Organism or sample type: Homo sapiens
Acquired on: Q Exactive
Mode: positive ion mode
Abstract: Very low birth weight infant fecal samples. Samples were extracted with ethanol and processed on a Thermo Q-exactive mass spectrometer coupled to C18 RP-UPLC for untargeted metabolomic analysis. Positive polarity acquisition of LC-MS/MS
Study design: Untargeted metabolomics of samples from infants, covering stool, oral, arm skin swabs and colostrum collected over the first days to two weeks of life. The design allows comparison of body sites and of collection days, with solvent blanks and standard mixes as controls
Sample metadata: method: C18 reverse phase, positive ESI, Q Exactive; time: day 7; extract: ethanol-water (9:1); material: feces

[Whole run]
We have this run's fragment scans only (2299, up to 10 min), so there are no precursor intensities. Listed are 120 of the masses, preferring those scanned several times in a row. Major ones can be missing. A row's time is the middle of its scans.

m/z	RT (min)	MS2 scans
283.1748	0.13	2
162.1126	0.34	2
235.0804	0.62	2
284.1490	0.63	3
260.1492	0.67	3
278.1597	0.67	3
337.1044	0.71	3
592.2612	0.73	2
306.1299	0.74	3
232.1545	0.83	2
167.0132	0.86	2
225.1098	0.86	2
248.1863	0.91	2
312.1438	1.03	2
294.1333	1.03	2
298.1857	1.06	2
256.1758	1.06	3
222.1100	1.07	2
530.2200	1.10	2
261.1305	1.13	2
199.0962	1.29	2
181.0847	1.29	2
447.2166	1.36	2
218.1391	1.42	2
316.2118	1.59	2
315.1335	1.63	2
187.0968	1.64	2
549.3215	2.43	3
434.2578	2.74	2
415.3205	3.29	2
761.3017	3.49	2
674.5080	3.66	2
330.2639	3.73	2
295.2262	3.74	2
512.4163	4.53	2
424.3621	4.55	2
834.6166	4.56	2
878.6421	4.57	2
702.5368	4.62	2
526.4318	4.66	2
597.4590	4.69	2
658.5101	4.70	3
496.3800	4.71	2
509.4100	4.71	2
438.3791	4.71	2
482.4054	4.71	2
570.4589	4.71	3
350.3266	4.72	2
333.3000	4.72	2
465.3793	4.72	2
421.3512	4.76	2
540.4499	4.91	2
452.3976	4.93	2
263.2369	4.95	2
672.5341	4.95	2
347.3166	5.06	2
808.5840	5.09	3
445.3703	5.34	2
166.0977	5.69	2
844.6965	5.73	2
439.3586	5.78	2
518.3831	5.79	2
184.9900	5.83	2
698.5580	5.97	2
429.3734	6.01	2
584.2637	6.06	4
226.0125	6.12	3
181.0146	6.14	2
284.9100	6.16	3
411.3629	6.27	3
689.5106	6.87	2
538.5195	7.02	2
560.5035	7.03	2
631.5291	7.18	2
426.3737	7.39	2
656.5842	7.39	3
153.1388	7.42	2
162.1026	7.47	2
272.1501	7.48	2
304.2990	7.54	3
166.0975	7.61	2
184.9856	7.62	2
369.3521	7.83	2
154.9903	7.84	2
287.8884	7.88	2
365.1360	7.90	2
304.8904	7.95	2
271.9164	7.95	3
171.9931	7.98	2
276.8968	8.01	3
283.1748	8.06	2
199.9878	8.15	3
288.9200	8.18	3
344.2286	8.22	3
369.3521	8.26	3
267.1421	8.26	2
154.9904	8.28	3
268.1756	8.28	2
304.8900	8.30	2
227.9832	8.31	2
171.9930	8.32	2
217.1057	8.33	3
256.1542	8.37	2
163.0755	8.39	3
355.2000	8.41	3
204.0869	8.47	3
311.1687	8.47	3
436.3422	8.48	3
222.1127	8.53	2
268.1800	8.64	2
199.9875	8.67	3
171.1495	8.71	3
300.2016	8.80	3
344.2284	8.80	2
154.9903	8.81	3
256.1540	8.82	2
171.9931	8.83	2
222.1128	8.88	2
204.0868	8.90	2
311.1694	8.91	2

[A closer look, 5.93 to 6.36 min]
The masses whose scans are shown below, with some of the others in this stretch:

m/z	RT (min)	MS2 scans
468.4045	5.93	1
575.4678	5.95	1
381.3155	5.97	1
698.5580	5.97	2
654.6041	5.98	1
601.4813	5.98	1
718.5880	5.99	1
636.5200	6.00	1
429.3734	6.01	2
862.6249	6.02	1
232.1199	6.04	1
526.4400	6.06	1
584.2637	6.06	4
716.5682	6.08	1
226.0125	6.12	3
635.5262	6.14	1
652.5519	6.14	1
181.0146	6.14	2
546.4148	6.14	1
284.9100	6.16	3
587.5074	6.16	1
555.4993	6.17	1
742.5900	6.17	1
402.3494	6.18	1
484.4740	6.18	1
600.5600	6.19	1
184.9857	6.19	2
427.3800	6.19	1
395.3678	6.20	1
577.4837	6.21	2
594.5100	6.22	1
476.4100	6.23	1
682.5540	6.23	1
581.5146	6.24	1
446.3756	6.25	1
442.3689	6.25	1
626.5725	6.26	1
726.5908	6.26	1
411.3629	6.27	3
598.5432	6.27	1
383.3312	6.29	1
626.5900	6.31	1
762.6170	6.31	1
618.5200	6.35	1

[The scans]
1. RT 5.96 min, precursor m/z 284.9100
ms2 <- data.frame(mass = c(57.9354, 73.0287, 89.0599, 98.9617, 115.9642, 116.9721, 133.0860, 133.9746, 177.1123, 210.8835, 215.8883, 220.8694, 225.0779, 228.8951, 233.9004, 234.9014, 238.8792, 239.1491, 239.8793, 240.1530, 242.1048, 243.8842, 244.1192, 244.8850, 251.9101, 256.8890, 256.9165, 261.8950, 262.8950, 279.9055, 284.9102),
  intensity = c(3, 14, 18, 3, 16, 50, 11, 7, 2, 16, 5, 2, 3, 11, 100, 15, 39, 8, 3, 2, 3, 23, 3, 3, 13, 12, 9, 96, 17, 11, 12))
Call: Likely inorganic or metal-containing ion. Confidence 0.80.

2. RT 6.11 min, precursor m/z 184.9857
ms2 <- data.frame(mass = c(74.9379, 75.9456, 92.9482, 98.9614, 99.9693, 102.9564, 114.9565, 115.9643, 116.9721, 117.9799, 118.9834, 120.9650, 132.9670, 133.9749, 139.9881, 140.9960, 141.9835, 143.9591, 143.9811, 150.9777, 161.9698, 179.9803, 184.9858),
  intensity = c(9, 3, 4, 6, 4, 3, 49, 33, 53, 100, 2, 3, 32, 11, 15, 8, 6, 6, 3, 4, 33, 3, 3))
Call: Likely inorganic or metal-containing ion. Confidence 0.80.

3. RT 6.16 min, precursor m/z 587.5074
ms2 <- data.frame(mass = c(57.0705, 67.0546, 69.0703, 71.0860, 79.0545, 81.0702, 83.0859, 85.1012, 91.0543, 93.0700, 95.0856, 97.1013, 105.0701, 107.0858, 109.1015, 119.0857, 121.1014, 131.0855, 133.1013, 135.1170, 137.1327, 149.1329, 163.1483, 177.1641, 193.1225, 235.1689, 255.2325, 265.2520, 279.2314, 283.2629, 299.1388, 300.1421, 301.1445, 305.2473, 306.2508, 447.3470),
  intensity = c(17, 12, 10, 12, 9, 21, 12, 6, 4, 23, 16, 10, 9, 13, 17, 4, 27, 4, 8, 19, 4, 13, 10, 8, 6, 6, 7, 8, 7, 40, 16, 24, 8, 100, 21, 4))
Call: By mass alone: 135.1170 C10H15+, 121.1014 C9H13+, 93.0700 C7H9+, 81.0702 C6H9+, 57.0705 C4H9+.

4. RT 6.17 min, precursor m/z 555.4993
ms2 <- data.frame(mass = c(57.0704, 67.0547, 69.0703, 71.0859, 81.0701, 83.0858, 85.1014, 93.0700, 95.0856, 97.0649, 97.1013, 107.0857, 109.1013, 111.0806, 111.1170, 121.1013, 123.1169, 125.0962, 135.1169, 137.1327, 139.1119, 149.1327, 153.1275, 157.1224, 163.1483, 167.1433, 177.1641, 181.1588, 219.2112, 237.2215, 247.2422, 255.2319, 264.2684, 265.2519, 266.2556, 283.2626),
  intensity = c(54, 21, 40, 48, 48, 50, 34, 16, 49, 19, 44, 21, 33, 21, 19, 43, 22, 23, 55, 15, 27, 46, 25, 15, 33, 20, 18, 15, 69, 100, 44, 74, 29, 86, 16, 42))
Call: Ion C34H67O5+, likely [M+H]+ of C34H66O5; structure open. Confidence 0.95. Likely class: Fatty Acyls.

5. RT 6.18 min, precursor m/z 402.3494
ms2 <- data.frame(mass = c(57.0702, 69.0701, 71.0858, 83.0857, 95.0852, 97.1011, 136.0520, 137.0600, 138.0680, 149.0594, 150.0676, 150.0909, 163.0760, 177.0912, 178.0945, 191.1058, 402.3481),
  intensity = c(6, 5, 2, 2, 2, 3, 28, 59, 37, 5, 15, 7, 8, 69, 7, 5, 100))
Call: By mass alone: 69.0701 C5H9+, 57.0702 C4H9+. Ranked ion formulas (unconfirmed): C23H49NO2P+ 0.09.

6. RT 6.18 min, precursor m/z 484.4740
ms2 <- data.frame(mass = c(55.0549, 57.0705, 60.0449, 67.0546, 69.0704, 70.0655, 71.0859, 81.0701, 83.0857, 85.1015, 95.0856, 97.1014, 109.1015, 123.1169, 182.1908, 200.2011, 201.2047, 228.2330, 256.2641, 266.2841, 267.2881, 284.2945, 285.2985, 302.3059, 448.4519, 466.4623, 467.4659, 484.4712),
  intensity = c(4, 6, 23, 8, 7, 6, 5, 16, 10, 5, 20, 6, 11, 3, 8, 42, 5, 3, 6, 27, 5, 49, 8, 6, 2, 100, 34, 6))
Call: Ion C30H62NO3+, likely [M+H]+ of C30H61NO3; structure open. Confidence 0.99. Likely class: Sphingolipids.

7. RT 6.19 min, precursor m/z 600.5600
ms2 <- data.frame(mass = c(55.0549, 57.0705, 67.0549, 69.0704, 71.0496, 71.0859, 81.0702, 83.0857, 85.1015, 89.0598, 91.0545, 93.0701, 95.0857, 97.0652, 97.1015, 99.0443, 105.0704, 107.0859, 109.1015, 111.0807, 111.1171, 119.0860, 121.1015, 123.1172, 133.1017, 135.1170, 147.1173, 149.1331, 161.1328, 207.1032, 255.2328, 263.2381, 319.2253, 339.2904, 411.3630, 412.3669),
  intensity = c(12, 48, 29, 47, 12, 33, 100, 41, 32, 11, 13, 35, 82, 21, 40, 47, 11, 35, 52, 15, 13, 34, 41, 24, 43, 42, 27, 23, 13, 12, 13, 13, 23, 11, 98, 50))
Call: Tentative composition C36H74NO5+. Confidence 0.69.

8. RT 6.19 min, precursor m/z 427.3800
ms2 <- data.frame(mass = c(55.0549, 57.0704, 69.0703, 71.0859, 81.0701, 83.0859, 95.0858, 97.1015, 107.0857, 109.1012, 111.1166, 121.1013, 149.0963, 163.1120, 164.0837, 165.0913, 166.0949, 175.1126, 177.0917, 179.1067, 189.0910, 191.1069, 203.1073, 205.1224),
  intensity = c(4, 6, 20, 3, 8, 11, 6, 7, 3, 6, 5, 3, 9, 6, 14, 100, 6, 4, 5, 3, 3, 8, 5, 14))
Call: By mass alone: 97.1015 C7H13+, 95.0858 C7H11+, 83.0859 C6H11+, 81.0701 C6H9+, 69.0703 C5H9+. Ranked ion formulas (unconfirmed): C26H51O4+ 0.63. If right, neutral C26H50O4, [M+H]+.

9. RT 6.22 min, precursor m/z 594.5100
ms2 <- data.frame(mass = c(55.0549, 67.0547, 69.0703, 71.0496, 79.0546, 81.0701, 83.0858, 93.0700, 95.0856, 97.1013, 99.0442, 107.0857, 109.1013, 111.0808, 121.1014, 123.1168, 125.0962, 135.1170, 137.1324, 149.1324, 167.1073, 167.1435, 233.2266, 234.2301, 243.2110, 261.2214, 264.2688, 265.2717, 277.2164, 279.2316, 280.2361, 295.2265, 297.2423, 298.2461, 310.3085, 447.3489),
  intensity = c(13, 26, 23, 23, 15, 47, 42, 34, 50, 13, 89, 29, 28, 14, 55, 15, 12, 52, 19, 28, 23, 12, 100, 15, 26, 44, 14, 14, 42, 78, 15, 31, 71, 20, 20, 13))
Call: Ion C36H68NO5+, likely [M+NH4]+ of C36H64O5; structure open. Confidence 0.93. Likely class: Fatty Acyls.

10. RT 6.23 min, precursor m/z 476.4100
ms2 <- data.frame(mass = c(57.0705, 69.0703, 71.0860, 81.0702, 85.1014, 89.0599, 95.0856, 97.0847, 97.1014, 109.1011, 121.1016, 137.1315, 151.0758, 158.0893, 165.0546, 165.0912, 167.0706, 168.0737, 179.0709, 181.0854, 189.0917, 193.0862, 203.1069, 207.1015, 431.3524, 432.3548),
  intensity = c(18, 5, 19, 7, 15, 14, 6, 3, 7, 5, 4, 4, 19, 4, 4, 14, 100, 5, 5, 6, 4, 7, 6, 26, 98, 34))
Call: Losses from the precursor: C2H7N to 431.3524. By mass alone: 97.1014 C7H13+, 89.0599 C4H9O2+, 85.1014 C6H13+, 71.0860 C5H11+, 57.0705 C4H9+.

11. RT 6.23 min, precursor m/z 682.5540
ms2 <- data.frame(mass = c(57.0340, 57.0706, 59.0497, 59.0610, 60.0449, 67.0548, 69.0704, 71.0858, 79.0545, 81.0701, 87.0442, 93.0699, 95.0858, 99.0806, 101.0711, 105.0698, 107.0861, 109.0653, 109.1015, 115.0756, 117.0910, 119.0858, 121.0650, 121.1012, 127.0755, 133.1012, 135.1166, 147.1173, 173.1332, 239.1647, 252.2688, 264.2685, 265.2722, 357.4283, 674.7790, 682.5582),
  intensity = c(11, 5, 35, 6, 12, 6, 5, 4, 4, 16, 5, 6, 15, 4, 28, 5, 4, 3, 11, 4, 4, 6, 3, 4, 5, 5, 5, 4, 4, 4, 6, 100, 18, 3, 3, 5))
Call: By mass alone: 101.0711 C4H9N2O+, 95.0858 C7H11+, 81.0701 C6H9+, 60.0449 C2H6NO+, 59.0497 C3H7O+.

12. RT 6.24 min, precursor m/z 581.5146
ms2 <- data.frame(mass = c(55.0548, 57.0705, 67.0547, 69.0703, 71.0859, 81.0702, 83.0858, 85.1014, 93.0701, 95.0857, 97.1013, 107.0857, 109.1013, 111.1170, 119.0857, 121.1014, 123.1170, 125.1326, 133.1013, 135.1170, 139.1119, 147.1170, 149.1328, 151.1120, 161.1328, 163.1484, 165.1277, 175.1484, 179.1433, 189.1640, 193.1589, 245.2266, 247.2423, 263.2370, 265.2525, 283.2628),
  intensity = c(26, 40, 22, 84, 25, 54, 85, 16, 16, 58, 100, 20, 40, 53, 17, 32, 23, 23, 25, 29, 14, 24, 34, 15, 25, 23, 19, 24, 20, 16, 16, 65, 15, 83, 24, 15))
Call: Tentative composition C36H69O5+. Confidence 0.72.

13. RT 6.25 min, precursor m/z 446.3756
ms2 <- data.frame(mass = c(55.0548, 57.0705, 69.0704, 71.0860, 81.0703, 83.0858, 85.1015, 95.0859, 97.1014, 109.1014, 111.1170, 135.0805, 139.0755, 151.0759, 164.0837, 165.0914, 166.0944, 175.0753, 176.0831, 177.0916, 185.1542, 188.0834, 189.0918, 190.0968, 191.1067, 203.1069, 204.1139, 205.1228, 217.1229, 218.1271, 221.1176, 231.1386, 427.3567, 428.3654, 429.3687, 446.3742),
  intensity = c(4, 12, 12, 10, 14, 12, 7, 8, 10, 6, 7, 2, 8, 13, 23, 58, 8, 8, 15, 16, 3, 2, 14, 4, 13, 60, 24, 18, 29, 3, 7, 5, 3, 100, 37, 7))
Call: Losses from the precursor: H2O to 428.3654. By mass alone: 83.0858 C6H11+, 81.0703 C6H9+, 71.0860 C5H11+, 69.0704 C5H9+, 57.0705 C4H9+. Ranked ion formulas (unconfirmed): C27H48N3O2+ 0.81. If right, neutral C27H47N3O2, [M+H]+.

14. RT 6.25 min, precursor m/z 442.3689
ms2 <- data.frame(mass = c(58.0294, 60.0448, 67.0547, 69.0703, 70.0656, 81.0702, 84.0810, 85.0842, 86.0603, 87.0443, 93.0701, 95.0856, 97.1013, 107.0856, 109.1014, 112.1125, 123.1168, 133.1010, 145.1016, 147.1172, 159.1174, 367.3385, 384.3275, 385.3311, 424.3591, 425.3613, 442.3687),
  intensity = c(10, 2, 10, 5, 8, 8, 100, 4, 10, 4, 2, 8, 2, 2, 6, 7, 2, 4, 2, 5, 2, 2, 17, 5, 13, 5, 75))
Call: Ion C29H48NO2+, likely [M+H]+ of C29H47NO2; structure open. Confidence 0.81.
Candidates for C29H47NO2 [M+H]+, with the chance of each:
- COC1CCC2(C)C(CCC3C4CCC5(CC(C)=C4CC32)OC2CC(C)CNC2C5C)C1: 0.15
- CC(CC1CCCCN(C)C1=O)C1CCC2C3CC=C4CC(O)CCC4(C)C3CCC12C: 0.10
- CCN1CCCC(CC(C)C2CCC3C4CC=C5CC(O)CCC5(C)C4CCC23C)C1=O: 0.06
- CC1=C2CC3C(CCC4CC(C)CCC43C)C2CCC2(C1)OC1CC(C)CN(O)C1C2C: 0.04
- CC(=O)OC1CCC2(C)C(=CCC3C2CCC2(C)C(C(C)C4CCC(C)CN4)CCC32)C1 (in silico): 0.03
- other: 0.62

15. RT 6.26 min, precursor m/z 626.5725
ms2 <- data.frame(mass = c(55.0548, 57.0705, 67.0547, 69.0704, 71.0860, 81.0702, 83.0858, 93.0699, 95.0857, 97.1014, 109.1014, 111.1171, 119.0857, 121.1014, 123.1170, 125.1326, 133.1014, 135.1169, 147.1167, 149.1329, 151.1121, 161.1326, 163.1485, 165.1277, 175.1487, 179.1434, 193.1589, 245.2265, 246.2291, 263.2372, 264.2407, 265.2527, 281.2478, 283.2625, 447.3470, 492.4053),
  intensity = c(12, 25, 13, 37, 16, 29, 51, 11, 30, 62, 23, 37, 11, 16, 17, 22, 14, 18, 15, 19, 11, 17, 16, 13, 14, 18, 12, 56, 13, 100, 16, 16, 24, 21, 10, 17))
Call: Ion C38H76NO5+, likely [M+NH4]+ of C38H72O5; structure open. Confidence 0.87.

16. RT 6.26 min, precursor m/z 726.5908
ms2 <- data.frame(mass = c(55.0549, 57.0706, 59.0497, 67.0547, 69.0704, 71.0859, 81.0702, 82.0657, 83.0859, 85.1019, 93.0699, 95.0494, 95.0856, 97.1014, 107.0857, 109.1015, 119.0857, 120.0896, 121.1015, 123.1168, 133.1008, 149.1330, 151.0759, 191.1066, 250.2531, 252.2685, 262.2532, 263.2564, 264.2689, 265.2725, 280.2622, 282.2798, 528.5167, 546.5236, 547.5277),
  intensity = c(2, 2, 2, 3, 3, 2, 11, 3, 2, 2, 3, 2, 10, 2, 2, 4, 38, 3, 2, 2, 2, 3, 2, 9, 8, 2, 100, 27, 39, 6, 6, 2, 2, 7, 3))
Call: Fragments are those of a hexosylceramide. Mass fits HexCer 36:2;O2, C42H79NO8, as [M+H]+. Sum composition; the individual chains are not resolved.

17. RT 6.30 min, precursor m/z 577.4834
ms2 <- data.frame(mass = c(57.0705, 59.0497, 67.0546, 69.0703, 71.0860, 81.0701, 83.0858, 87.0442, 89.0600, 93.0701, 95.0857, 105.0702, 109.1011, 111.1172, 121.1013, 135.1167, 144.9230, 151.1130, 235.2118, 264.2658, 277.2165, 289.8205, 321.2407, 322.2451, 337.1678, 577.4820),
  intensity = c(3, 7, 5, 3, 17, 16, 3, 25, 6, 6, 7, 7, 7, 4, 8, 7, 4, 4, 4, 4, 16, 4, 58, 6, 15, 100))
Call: Appears at about the same time as scan 4, and together they fit one molecule, C34H66O5, as [M+H]+ there and [M+Na]+ here. From this scan alone: Tentative composition C36H65O5+. The call may need more than this one scan. Confidence 0.75.

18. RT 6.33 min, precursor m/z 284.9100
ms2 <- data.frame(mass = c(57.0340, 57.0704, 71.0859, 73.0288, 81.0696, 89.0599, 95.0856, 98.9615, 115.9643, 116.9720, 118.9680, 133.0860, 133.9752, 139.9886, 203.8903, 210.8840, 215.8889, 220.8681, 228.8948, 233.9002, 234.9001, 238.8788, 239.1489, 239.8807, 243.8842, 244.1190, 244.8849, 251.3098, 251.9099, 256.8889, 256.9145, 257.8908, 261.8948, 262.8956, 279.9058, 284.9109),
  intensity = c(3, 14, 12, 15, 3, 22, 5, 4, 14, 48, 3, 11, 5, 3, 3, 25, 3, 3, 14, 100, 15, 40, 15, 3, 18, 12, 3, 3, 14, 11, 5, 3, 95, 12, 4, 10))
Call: Likely inorganic or metal-containing ion. Confidence 0.80.

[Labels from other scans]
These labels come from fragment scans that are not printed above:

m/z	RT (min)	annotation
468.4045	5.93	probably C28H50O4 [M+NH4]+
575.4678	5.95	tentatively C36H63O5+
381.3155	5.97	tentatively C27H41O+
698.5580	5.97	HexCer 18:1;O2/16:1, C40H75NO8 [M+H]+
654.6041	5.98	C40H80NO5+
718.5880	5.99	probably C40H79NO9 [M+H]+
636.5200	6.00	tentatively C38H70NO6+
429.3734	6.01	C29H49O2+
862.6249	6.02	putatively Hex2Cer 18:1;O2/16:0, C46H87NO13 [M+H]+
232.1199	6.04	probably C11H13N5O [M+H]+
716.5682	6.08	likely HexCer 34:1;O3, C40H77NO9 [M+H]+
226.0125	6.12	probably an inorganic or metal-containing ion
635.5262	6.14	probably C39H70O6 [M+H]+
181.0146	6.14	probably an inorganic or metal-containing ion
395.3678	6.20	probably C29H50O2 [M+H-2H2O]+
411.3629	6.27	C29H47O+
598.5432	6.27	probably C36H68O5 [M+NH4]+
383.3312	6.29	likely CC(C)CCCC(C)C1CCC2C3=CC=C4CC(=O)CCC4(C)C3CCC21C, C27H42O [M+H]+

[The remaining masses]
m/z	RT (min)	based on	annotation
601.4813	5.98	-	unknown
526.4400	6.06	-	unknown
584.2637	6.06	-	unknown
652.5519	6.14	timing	probably [M+NH4]+ of the molecule that gives 635.5262 (C39H70O6)
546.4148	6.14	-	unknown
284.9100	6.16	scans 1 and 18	probably an inorganic or metal-containing ion
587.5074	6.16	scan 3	unknown
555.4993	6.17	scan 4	probably C34H66O5 [M+H]+
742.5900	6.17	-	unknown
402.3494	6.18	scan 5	unknown
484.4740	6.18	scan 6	probably C30H61NO3 [M+H]+
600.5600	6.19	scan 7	tentatively C36H74NO5+
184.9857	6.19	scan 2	probably an inorganic or metal-containing ion
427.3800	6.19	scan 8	unknown
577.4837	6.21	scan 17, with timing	tentatively C36H65O5+, though it may just be [M+Na]+ of the molecule that gives 555.4993 (C34H66O5)
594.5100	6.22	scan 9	probably C36H64O5 [M+NH4]+
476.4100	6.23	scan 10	unknown
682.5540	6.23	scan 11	unknown
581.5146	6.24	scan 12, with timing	probably [M+H]+ of the molecule that gives 598.5432 (C36H68O5)
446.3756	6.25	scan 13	unknown
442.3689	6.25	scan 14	probably C29H47NO2 [M+H]+
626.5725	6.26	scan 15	probably C38H72O5 [M+NH4]+
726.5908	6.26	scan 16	HexCer 36:2;O2, C42H79NO8 [M+H]+
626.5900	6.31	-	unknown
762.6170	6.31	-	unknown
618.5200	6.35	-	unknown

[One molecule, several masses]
- At 6.14 min, 2 masses probably come from one molecule, C39H70O6: 635.5262 [M+H]+ and 652.5519 [M+NH4]+.
- At 6.27 min, 2 masses probably come from one molecule, C36H68O5: 598.5432 [M+NH4]+ and 581.5146 [M+H]+.